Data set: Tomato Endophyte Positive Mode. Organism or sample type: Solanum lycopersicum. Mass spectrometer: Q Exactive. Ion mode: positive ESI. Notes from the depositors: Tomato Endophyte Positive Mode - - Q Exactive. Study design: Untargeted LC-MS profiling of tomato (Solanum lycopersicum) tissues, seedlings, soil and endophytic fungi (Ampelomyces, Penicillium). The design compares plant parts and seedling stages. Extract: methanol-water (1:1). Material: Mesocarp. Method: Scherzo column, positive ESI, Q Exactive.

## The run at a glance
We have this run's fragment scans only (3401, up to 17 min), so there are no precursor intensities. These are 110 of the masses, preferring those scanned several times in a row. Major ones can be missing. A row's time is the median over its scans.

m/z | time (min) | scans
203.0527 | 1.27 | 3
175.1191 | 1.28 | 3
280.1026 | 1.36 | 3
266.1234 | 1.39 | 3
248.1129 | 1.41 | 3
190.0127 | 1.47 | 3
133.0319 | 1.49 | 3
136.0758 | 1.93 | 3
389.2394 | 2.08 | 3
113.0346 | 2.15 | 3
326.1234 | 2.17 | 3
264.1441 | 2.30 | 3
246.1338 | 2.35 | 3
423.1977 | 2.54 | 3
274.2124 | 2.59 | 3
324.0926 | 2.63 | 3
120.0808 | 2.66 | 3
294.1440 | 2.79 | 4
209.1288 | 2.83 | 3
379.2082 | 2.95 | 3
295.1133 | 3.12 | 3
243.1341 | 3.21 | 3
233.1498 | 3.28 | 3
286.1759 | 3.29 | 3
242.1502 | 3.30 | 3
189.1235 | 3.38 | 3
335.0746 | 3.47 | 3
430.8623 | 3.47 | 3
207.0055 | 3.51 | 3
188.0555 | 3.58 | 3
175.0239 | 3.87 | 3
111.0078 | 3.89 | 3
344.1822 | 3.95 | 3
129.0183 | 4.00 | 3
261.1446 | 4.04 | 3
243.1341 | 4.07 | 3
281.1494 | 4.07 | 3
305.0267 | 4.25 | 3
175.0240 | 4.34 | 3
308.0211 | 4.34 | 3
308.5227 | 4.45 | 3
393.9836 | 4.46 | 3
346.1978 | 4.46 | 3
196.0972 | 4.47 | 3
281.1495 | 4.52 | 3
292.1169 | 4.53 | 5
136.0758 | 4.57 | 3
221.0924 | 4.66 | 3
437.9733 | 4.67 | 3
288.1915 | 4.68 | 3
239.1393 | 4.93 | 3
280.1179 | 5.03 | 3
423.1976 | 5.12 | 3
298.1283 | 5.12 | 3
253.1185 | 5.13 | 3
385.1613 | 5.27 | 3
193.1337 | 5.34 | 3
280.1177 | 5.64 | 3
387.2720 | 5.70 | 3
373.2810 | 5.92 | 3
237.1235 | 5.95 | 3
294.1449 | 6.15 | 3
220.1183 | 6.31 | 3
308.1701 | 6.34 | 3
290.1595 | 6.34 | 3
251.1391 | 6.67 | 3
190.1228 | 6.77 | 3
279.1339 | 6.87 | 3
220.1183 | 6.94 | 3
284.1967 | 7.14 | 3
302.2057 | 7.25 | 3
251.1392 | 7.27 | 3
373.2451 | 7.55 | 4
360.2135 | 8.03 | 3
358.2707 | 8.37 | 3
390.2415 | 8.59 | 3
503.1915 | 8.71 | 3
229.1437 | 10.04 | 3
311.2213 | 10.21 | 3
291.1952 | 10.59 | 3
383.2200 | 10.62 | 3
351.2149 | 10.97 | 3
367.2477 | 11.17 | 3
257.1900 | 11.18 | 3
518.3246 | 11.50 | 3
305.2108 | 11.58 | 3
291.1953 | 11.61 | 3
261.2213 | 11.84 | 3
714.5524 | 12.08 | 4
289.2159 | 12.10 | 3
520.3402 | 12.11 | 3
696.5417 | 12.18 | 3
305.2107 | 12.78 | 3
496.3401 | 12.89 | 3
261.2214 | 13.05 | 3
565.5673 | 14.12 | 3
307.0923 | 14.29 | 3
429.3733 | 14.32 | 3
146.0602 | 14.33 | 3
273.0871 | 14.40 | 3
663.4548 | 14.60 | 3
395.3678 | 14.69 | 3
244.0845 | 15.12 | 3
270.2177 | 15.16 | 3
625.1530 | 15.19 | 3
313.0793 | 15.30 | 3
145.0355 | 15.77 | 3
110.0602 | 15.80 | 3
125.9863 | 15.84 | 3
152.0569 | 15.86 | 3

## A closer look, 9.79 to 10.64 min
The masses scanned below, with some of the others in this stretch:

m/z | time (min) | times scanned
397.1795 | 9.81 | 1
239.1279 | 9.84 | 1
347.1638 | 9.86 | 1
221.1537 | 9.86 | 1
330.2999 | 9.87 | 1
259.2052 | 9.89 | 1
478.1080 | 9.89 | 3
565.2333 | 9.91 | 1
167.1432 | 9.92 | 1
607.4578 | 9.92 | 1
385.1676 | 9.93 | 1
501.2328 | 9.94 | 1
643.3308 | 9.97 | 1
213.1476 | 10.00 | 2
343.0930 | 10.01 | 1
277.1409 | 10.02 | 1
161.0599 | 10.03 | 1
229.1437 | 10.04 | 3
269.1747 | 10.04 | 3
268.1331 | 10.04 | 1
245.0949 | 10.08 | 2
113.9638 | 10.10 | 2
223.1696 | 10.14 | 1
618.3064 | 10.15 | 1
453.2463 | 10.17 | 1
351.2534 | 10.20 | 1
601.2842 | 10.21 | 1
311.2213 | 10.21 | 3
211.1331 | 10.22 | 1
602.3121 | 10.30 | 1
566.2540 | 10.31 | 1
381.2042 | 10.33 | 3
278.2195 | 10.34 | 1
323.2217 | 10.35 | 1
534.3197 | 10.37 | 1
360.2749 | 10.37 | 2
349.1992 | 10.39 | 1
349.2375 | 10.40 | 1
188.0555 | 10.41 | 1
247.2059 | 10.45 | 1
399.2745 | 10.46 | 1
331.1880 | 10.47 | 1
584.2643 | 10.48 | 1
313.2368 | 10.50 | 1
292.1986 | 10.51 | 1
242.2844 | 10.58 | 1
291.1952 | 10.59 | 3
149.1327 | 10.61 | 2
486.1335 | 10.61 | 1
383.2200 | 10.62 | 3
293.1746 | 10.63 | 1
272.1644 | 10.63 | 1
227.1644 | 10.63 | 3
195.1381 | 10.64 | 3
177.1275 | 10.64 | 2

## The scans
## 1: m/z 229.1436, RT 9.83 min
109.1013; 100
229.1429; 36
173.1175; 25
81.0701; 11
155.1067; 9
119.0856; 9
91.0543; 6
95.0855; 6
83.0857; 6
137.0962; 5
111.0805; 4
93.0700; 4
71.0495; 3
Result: Likely formula C12H20O4 ([M+H]+, ion C12H21O4+).
Peaks: 229.1429 = C12H21O4+ precursor | 173.1175 = C9H17O3+ (C3H4O lost) | 155.1067 = C9H15O2+ (C3H6O2 lost) | 137.0962 = C9H13O+ (C3H8O3 lost) | 119.0856 = C9H11+ | 111.0805 = C7H11O+ | 109.1013 = C8H13+ | 95.0855 = C7H11+ | 93.0700 = C7H9+ | 91.0543 = C7H7+ | 83.0857 = C6H11+ | 81.0701 = C6H9+

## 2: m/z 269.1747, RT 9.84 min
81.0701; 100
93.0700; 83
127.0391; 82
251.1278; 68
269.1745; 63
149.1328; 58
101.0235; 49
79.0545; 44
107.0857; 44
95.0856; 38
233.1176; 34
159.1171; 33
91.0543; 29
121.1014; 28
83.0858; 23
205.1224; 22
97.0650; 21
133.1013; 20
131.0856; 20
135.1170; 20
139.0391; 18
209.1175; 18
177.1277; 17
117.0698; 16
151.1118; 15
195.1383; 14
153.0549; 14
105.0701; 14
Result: Composition C15H25O4+; not identified further.
Peaks: 269.1745 = C15H25O4+ precursor | 209.1175 = C12H17O3+ (C3H8O lost) | 205.1224 = C13H17O2+ | 195.1383 = C12H19O2+ (C3H6O2 lost) | 177.1277 = C12H17O+ (C3H8O3 lost) | 159.1171 = C12H15+ | 153.0549 = C8H9O3+ | 151.1118 = C10H15O+ | 149.1328 = C11H17+ | 139.0391 = C7H7O3+ | 135.1170 = C10H15+ | 133.1013 = C10H13+ | 131.0856 = C10H11+ | 127.0391 = C6H7O3+ | 121.1014 = C9H13+ | 117.0698 = C9H9+ | 107.0857 = C8H11+ | 105.0701 = C8H9+ | 101.0235 = C4H5O3+ | 97.0650 = C6H9O+ | 95.0856 = C7H11+ | 93.0700 = C7H9+ | 91.0543 = C7H7+ | 83.0858 = C6H11+ | 81.0701 = C6H9+ | 79.0545 = C6H7+

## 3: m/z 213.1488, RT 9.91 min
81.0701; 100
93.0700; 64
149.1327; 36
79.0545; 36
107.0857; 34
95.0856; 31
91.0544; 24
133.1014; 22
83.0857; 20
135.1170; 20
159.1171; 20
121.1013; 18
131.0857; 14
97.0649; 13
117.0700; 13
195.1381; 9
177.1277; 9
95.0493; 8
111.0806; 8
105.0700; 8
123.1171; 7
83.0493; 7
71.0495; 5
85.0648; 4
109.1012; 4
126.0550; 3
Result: Composition C12H21O3+; not identified further.
Peaks: 195.1381 = C12H19O2+ (H2O lost) | 177.1277 = C12H17O+ (2 H2O lost) | 159.1171 = C12H15+ (3 H2O lost) | 149.1327 = C11H17+ (CH2O2 + H2O lost) | 135.1170 = C10H15+ (C2H6O3 lost) | 133.1014 = C10H13+ | 131.0857 = C10H11+ | 123.1171 = C9H15+ (C3H6O3 lost) | 121.1013 = C9H13+ (C3H8O3 lost) | 117.0700 = C9H9+ | 111.0806 = C7H11O+ | 107.0857 = C8H11+ | 105.0700 = C8H9+ | 97.0649 = C6H9O+ | 95.0856 = C7H11+ | 95.0493 = C6H7O+ | 93.0700 = C7H9+ | 91.0544 = C7H7+ | 85.0648 = C5H9O+ | 83.0857 = C6H11+ | 83.0493 = C5H7O+ | 81.0701 = C6H9+ | 79.0545 = C6H7+ | 71.0495 = C4H7O+

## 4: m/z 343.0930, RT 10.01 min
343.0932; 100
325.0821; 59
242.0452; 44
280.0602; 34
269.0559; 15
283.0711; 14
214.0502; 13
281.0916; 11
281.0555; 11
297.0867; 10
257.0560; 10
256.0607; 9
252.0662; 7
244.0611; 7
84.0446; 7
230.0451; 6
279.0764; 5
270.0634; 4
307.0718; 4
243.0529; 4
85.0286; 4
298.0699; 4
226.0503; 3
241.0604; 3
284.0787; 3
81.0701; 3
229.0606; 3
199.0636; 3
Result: Likely formula C17H14N2O6 ([M+H]+, ion C17H15N2O6+).
Peaks: 343.0932 = C17H15N2O6+ precursor | 325.0821 = C17H13N2O5+ (H2O lost) | 307.0718 = C17H11N2O4+ (2 H2O lost) | 297.0867 = C16H13N2O4+ (CH2O2 lost) | 283.0711 = C15H11N2O4+ (C2H4O2 lost) | 281.0916 = C16H13N2O3+ (CH2O3 lost) | 281.0555 = C15H9N2O4+ (C2H6O2 lost) | 280.0602 = C16H10NO4+ (CH5NO2 lost) | 279.0764 = C16H11N2O3+ (CH2O2 + H2O lost) | 269.0559 = C14H9N2O4+ (C3H6O2 lost) | 257.0560 = C13H9N2O4+ (C4H6O2 lost) | 256.0607 = C14H10NO4+ (C3H5NO2 lost) | 252.0662 = C15H10NO3+ (C2H5NO3 lost) | 244.0611 = C13H10NO4+ (C4H5NO2 lost) | 242.0452 = C13H8NO4+ | 241.0604 = C13H9N2O3+ | 230.0451 = C12H8NO4+ | 229.0606 = C12H9N2O3+ | 226.0503 = C13H8NO3+ | 214.0502 = C12H8NO3+ | 85.0286 = C4H5O2+ | 84.0446 = C4H6NO+ | 81.0701 = C6H9+

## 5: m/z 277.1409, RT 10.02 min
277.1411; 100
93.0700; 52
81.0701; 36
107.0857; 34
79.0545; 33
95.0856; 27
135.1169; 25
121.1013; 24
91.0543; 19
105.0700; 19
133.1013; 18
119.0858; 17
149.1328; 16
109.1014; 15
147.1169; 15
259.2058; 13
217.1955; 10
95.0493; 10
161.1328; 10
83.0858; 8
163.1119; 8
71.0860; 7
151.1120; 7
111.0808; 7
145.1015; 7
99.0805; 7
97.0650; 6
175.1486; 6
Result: Likely formula C14H22O4 ([M+Na]+, ion C14H22NaO4+).
Peaks: 277.1411 = C14H22NaO4+ precursor | 175.1486 = C13H19+ | 163.1119 = C11H15O+ | 161.1328 = C12H17+ | 151.1120 = C10H15O+ | 149.1328 = C11H17+ | 147.1169 = C11H15+ | 145.1015 = C11H13+ | 135.1169 = C10H15+ | 133.1013 = C10H13+ | 121.1013 = C9H13+ | 119.0858 = C9H11+ | 111.0808 = C7H11O+ | 109.1014 = C8H13+ | 107.0857 = C8H11+ | 105.0700 = C8H9+ | 99.0805 = C6H11O+ | 97.0650 = C6H9O+ | 95.0856 = C7H11+ | 95.0493 = C6H7O+ | 93.0700 = C7H9+ | 91.0543 = C7H7+ | 83.0858 = C6H11+ | 81.0701 = C6H9+ | 79.0545 = C6H7+ | 71.0860 = C5H11+

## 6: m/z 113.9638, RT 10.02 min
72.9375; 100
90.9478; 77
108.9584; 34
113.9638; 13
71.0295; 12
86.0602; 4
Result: Likely iron adduct ion: FeC2H4NO+.

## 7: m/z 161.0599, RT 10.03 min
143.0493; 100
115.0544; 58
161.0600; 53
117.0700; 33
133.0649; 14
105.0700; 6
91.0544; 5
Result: Likely formula C10H8O2 ([M+H]+, ion C10H9O2+).
Peaks: 161.0600 = C10H9O2+ precursor | 143.0493 = C10H7O+ (H2O lost) | 133.0649 = C9H9O+ (CO lost) | 117.0700 = C9H9+ (CO2 lost) | 115.0544 = C9H7+ (CH2O2 lost) | 105.0700 = C8H9+ (C2O2 lost) | 91.0544 = C7H7+ (C3H2O2 lost)

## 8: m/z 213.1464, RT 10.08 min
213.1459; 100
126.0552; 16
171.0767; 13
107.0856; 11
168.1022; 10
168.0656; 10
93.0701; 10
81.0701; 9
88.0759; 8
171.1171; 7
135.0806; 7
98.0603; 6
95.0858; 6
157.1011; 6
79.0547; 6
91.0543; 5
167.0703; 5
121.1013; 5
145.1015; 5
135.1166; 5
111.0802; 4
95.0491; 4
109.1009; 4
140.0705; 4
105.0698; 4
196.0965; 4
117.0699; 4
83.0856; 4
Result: Fragments with one fitting formula: 135.1166 C10H15+, 109.1009 C8H13+.

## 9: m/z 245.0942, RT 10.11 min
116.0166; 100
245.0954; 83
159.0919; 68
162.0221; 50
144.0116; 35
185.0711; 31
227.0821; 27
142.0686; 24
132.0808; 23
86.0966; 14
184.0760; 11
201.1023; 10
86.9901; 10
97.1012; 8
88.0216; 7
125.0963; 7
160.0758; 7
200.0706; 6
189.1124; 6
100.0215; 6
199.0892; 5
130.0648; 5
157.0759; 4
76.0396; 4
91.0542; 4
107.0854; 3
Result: Fragments with one fitting formula: 159.0919 C10H11N2+, 125.0963 C8H13O+, 97.1012 C7H13+, 86.0966 C5H12N+. Possible markers: 159.0919 (tryptophan immonium).

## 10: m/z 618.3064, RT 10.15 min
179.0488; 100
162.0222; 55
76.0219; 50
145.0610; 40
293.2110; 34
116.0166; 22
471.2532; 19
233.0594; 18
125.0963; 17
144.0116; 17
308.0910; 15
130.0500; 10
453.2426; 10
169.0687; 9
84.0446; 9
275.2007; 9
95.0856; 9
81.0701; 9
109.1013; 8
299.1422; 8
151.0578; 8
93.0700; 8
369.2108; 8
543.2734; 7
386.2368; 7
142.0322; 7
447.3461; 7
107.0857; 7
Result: Best ion formula, uncertain: C28H48N3O10S+.
Peaks: 543.2734 = C26H43N2O8S+ (C2H5NO2 lost) | 471.2532 = C23H39N2O6S+ | 453.2426 = C23H37N2O5S+ | 386.2368 = C20H36NO4S+ | 293.2110 = C18H29O3+ | 275.2007 = C18H27O2+ | 169.0687 = C9H13OS+ | 162.0222 = C5H8NO3S+ | 151.0578 = C9H11S+ | 145.0610 = C5H9N2O3+ | 144.0116 = C5H6NO2S+ | 142.0322 = C6H8NOS+ | 130.0500 = C5H8NO3+ | 125.0963 = C8H13O+ | 116.0166 = C4H6NOS+ | 109.1013 = C8H13+ | 107.0857 = C8H11+ | 95.0856 = C7H11+ | 93.0700 = C7H9+ | 84.0446 = C4H6NO+ | 81.0701 = C6H9+ | 76.0219 = C2H6NS+

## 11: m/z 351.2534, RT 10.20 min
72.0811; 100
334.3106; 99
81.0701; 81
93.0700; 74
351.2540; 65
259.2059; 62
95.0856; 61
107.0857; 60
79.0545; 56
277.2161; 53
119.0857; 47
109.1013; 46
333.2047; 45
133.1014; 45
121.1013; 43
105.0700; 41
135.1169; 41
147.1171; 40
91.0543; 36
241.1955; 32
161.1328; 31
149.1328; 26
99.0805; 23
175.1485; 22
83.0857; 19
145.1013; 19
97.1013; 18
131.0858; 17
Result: Likely formula C21H34O4 ([M+H]+, ion C21H35O4+). A better scan would help confirm this.
Peaks: 351.2540 = C21H35O4+ precursor | 277.2161 = C18H29O2+ (C3H6O2 lost) | 259.2059 = C18H27O+ (C3H8O3 lost) | 241.1955 = C18H25+ | 175.1485 = C13H19+ | 161.1328 = C12H17+ | 149.1328 = C11H17+ | 147.1171 = C11H15+ | 145.1013 = C11H13+ | 135.1169 = C10H15+ | 133.1014 = C10H13+ | 131.0858 = C10H11+ | 121.1013 = C9H13+ | 119.0857 = C9H11+ | 109.1013 = C8H13+ | 107.0857 = C8H11+ | 105.0700 = C8H9+ | 99.0805 = C6H11O+ | 97.1013 = C7H13+ | 95.0856 = C7H11+ | 93.0700 = C7H9+ | 91.0543 = C7H7+ | 83.0857 = C6H11+ | 81.0701 = C6H9+ | 79.0545 = C6H7+

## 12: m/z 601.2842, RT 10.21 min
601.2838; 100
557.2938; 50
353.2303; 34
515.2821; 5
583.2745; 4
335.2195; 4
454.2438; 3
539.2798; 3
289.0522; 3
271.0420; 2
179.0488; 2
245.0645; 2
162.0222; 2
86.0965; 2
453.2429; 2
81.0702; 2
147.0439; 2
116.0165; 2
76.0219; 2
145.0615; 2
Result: Best ion formula, uncertain: C27H46NaO13+.
Peaks: 601.2838 = C27H46NaO13+ precursor | 583.2745 = C27H44NaO12+ (H2O lost) | 557.2938 = C26H46NaO11+ (CO2 lost) | 515.2821 = C24H44NaO10+ (C3H2O3 lost) | 353.2303 = C18H34NaO5+ | 335.2195 = C18H32NaO4+ | 289.0522 = C9H14NaO9+ | 271.0420 = C9H12NaO8+ | 179.0488 = C13H7O+

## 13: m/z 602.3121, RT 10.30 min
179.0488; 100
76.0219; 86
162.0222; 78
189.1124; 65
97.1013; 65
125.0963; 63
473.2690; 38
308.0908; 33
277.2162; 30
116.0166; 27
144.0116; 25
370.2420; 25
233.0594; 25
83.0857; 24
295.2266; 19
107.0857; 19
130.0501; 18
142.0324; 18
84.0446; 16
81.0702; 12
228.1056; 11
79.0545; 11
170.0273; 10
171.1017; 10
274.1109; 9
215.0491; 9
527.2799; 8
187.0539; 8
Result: Likely formula C28H47N3O9S ([M+H]+, ion C28H48N3O9S+).
Peaks: 527.2799 = C26H43N2O7S+ (C2H5NO2 lost) | 473.2690 = C23H41N2O6S+ | 370.2420 = C20H36NO3S+ | 295.2266 = C18H31O3+ | 277.2162 = C18H29O2+ | 274.1109 = C12H20NO4S+ | 228.1056 = C11H18NO2S+ | 189.1124 = C9H17O4+ | 171.1017 = C9H15O3+ | 170.0273 = C7H8NO2S+ | 162.0222 = C5H8NO3S+ | 144.0116 = C5H6NO2S+ | 142.0324 = C6H8NOS+ | 130.0501 = C5H8NO3+ | 125.0963 = C8H13O+ | 116.0166 = C4H6NOS+ | 107.0857 = C8H11+ | 97.1013 = C7H13+ | 84.0446 = C4H6NO+ | 83.0857 = C6H11+ | 81.0702 = C6H9+ | 79.0545 = C6H7+ | 76.0219 = C2H6NS+

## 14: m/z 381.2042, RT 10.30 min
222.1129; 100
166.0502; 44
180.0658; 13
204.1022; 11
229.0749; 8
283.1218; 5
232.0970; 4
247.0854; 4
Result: Best ion formula, uncertain: C22H30NaO4+. A better scan would help confirm this. Much of the strong signal is not assigned to this ion.

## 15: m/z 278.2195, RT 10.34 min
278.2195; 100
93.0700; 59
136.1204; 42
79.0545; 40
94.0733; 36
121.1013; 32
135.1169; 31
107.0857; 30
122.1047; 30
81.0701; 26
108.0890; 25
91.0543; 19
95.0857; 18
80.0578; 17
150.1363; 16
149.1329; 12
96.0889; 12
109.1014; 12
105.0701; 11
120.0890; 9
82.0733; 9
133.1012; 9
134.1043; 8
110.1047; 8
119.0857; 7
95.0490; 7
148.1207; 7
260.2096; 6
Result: Likely formula C18H28O2 ([M+H]+, ion C18H29O2+). Class: Prenol lipids. What was isolated is the M+1 isotope of that ion.

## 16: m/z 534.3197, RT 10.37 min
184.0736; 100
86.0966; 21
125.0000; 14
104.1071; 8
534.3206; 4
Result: Likely the lipid PC 18:2 (C26H48NO8P, [M+H]+).
Peaks: 534.3206 = C26H49NO8P+ precursor | 184.0736 = C5H15NO4P+ | 125.0000 = C2H6O4P+ | 104.1071 = C5H14NO+ | 86.0966 = C5H12N+

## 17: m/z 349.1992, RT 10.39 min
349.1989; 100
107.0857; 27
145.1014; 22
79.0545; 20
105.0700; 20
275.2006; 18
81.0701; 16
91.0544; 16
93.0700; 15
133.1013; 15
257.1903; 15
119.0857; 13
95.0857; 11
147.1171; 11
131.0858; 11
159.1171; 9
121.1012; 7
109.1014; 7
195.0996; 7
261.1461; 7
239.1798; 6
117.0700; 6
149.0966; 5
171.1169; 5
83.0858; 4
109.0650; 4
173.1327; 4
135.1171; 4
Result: Likely formula C18H30O5 ([M+Na]+, ion C18H30NaO5+).
Peaks: 349.1989 = C18H30NaO5+ precursor | 275.2006 = C18H27O2+ | 261.1461 = C14H22NaO3+ (C4H8O2 lost) | 257.1903 = C18H25O+ | 195.0996 = C9H16NaO3+ | 173.1327 = C13H17+ | 171.1169 = C13H15+ | 159.1171 = C12H15+ | 149.0966 = C10H13O+ | 147.1171 = C11H15+ | 145.1014 = C11H13+ | 135.1171 = C10H15+ | 133.1013 = C10H13+ | 131.0858 = C10H11+ | 121.1012 = C9H13+ | 119.0857 = C9H11+ | 117.0700 = C9H9+ | 109.1014 = C8H13+ | 109.0650 = C7H9O+ | 107.0857 = C8H11+ | 105.0700 = C8H9+ | 95.0857 = C7H11+ | 93.0700 = C7H9+ | 91.0544 = C7H7+ | 83.0858 = C6H11+ | 81.0701 = C6H9+ | 79.0545 = C6H7+

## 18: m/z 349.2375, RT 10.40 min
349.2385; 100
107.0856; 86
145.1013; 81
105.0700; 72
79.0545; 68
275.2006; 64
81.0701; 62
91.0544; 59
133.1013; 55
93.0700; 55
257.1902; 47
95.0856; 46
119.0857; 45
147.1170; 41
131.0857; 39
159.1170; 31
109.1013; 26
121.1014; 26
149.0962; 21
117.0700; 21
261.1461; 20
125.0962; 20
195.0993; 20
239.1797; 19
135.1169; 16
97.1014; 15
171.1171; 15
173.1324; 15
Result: A weak lead: MG 18:4;O, C21H34O5, [M+H-H2O]+.
Peaks: 349.2385 = C21H33O4+ precursor | 275.2006 = C18H27O2+ (C3H6O2 lost) | 257.1902 = C18H25O+ (C3H8O3 lost) | 239.1797 = C18H23+ | 173.1324 = C13H17+ | 171.1171 = C13H15+ | 159.1170 = C12H15+ | 149.0962 = C10H13O+ | 147.1170 = C11H15+ | 145.1013 = C11H13+ | 135.1169 = C10H15+ | 133.1013 = C10H13+ | 131.0857 = C10H11+ | 125.0962 = C8H13O+ | 121.1014 = C9H13+ | 119.0857 = C9H11+ | 117.0700 = C9H9+ | 109.1013 = C8H13+ | 107.0856 = C8H11+ | 105.0700 = C8H9+ | 97.1014 = C7H13+ | 95.0856 = C7H11+ | 93.0700 = C7H9+ | 91.0544 = C7H7+ | 81.0701 = C6H9+ | 79.0545 = C6H7+

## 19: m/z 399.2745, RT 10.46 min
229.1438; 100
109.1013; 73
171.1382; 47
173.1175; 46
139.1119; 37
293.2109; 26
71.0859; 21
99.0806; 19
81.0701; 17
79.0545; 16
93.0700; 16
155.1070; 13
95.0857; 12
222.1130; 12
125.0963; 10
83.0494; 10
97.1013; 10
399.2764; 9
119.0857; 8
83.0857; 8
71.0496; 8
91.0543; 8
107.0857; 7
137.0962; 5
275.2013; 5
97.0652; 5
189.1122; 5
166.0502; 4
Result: Likely formula C22H38O6 ([M+H]+, ion C22H39O6+).
Peaks: 399.2764 = C22H39O6+ precursor | 293.2109 = C18H29O3+ | 229.1438 = C12H21O4+ | 189.1122 = C9H17O4+ | 173.1175 = C9H17O3+ | 171.1382 = C10H19O2+ | 155.1070 = C9H15O2+ | 139.1119 = C9H15O+ | 137.0962 = C9H13O+ | 125.0963 = C8H13O+ | 119.0857 = C9H11+ | 109.1013 = C8H13+ | 107.0857 = C8H11+ | 99.0806 = C6H11O+ | 97.1013 = C7H13+ | 97.0652 = C6H9O+ | 95.0857 = C7H11+ | 93.0700 = C7H9+ | 91.0543 = C7H7+ | 83.0857 = C6H11+ | 83.0494 = C5H7O+ | 81.0701 = C6H9+ | 79.0545 = C6H7+ | 71.0859 = C5H11+ | 71.0496 = C4H7O+

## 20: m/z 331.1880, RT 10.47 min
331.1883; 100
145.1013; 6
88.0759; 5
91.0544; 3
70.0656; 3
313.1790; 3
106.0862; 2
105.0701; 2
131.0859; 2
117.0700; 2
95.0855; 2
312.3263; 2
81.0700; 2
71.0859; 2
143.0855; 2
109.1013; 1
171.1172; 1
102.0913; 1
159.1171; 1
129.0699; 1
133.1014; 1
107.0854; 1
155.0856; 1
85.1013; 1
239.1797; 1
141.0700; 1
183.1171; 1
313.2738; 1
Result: Fragments with one fitting formula: 159.1171 C12H15+, 145.1013 C11H13+, 133.1014 C10H13+, 131.0859 C10H11+, 129.0699 C10H9+, 117.0700 C9H9+, 109.1013 C8H13+, 107.0854 C8H11+, 106.0862 C4H12NO2+, 105.0701 C8H9+, 102.0913 C5H12NO+, 95.0855 C7H11+, 91.0544 C7H7+, 88.0759 C4H10NO+, 85.1013 C6H13+, 81.0700 C6H9+, 71.0859 C5H11+, 70.0656 C4H8N+. Possible markers: 91.0544 (benzyl or tropylium), 70.0656 (proline immonium).

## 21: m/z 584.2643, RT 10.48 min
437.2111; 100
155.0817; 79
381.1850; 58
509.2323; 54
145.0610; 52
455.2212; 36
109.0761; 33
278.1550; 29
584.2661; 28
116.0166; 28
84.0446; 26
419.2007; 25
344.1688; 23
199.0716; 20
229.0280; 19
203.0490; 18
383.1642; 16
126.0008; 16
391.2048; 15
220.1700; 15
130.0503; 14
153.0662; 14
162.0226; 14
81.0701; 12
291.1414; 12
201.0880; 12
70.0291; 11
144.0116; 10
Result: Best ion formula, uncertain: C27H42N3O9S+. This ion alone may not settle the call.
Peaks: 584.2661 = C27H42N3O9S+ precursor | 509.2323 = C25H37N2O7S+ (C2H5NO2 lost) | 455.2212 = C22H35N2O6S+ | 437.2111 = C22H33N2O5S+ | 419.2007 = C22H31N2O4S+ | 391.2048 = C21H31N2O3S+ | 383.1642 = C18H27N2O5S+ | 381.1850 = C19H29N2O4S+ | 344.1688 = C20H26NO2S+ | 291.1414 = C17H23O2S+ | 278.1550 = C19H20NO+ | 220.1700 = C14H22NO+ | 201.0880 = C8H13N2O4+ | 199.0716 = C8H11N2O4+ | 162.0226 = C5H8NO3S+ | 155.0817 = C7H11N2O2+ | 153.0662 = C7H9N2O2+ | 145.0610 = C5H9N2O3+ | 144.0116 = C5H6NO2S+ | 130.0503 = C5H8NO3+ | 126.0008 = C5H4NOS+ | 116.0166 = C4H6NOS+ | 109.0761 = C6H9N2+ | 84.0446 = C4H6NO+ | 81.0701 = C6H9+ | 70.0291 = C3H4NO+

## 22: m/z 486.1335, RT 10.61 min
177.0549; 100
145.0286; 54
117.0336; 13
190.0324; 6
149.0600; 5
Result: Ranked ion formulas (unconfirmed): C31H20NO5+, score 0.64; C23H24N3O7S+, score 0.35. Top candidate: [M+H]+ of C31H19NO5. If C31H20NO5+: fragment formulas: 177.0549 C10H9O3+, 149.0600 C9H9O2+, 145.0286 C9H5O2+, 117.0336 C8H5O+.

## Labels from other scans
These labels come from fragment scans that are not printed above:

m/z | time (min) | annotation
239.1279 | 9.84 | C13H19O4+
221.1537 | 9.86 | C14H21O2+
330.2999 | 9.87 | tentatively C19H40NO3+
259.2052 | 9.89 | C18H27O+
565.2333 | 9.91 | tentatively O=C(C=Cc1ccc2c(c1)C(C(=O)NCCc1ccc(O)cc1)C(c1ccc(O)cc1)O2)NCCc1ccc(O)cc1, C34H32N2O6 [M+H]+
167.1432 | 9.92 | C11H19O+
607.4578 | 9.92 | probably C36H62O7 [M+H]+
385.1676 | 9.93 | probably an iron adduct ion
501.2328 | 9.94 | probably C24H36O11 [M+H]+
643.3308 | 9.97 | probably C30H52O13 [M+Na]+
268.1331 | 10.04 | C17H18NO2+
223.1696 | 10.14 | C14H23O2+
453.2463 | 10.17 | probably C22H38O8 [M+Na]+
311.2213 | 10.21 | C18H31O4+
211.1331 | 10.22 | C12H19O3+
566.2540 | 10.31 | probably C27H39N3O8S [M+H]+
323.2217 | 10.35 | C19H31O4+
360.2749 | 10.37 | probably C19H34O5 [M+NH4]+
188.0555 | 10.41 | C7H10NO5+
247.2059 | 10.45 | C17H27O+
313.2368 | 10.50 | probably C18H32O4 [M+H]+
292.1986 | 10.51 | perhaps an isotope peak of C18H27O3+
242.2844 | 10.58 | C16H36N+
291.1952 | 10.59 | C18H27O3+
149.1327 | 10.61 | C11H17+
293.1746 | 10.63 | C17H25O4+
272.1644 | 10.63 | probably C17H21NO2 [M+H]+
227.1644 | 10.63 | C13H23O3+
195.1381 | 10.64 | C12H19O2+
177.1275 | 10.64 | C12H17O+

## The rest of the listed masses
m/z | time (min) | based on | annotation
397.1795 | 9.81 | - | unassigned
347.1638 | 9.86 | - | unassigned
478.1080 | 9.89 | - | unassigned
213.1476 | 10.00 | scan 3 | C12H21O3+
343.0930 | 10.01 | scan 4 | probably C17H14N2O6 [M+H]+
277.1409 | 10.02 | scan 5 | probably C14H22O4 [M+Na]+
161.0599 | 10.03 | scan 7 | probably C10H8O2 [M+H]+
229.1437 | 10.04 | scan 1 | probably C12H20O4 [M+H]+
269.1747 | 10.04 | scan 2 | C15H25O4+
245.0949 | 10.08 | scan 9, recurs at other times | unassigned (perhaps background, or a peak's tail)
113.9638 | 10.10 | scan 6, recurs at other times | probably an iron adduct ion (perhaps background, or a peak's tail)
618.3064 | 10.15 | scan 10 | tentatively C28H48N3O10S+
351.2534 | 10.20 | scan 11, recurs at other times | probably C21H34O4 [M+H]+ (perhaps background, or a peak's tail)
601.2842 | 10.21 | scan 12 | tentatively C27H46NaO13+
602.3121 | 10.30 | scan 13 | probably C28H47N3O9S [M+H]+
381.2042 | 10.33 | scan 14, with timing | tentatively C22H30NaO4+ (the spectrum may be mixed), though it may just be [M+K]+ of the molecule that gives 360.2749 (C19H34O5)
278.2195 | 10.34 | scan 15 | perhaps an isotope peak of C18H29O2+
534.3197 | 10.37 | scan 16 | likely PC 18:2, C26H48NO8P [M+H]+
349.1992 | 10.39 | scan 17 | probably C18H30O5 [M+Na]+
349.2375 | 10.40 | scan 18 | tentatively MG 18:4;O, C21H34O5 [M+H-H2O]+
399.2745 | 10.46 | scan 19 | probably C22H38O6 [M+H]+
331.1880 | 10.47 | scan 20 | unassigned
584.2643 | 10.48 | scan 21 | tentatively C27H42N3O9S+
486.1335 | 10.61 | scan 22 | unassigned
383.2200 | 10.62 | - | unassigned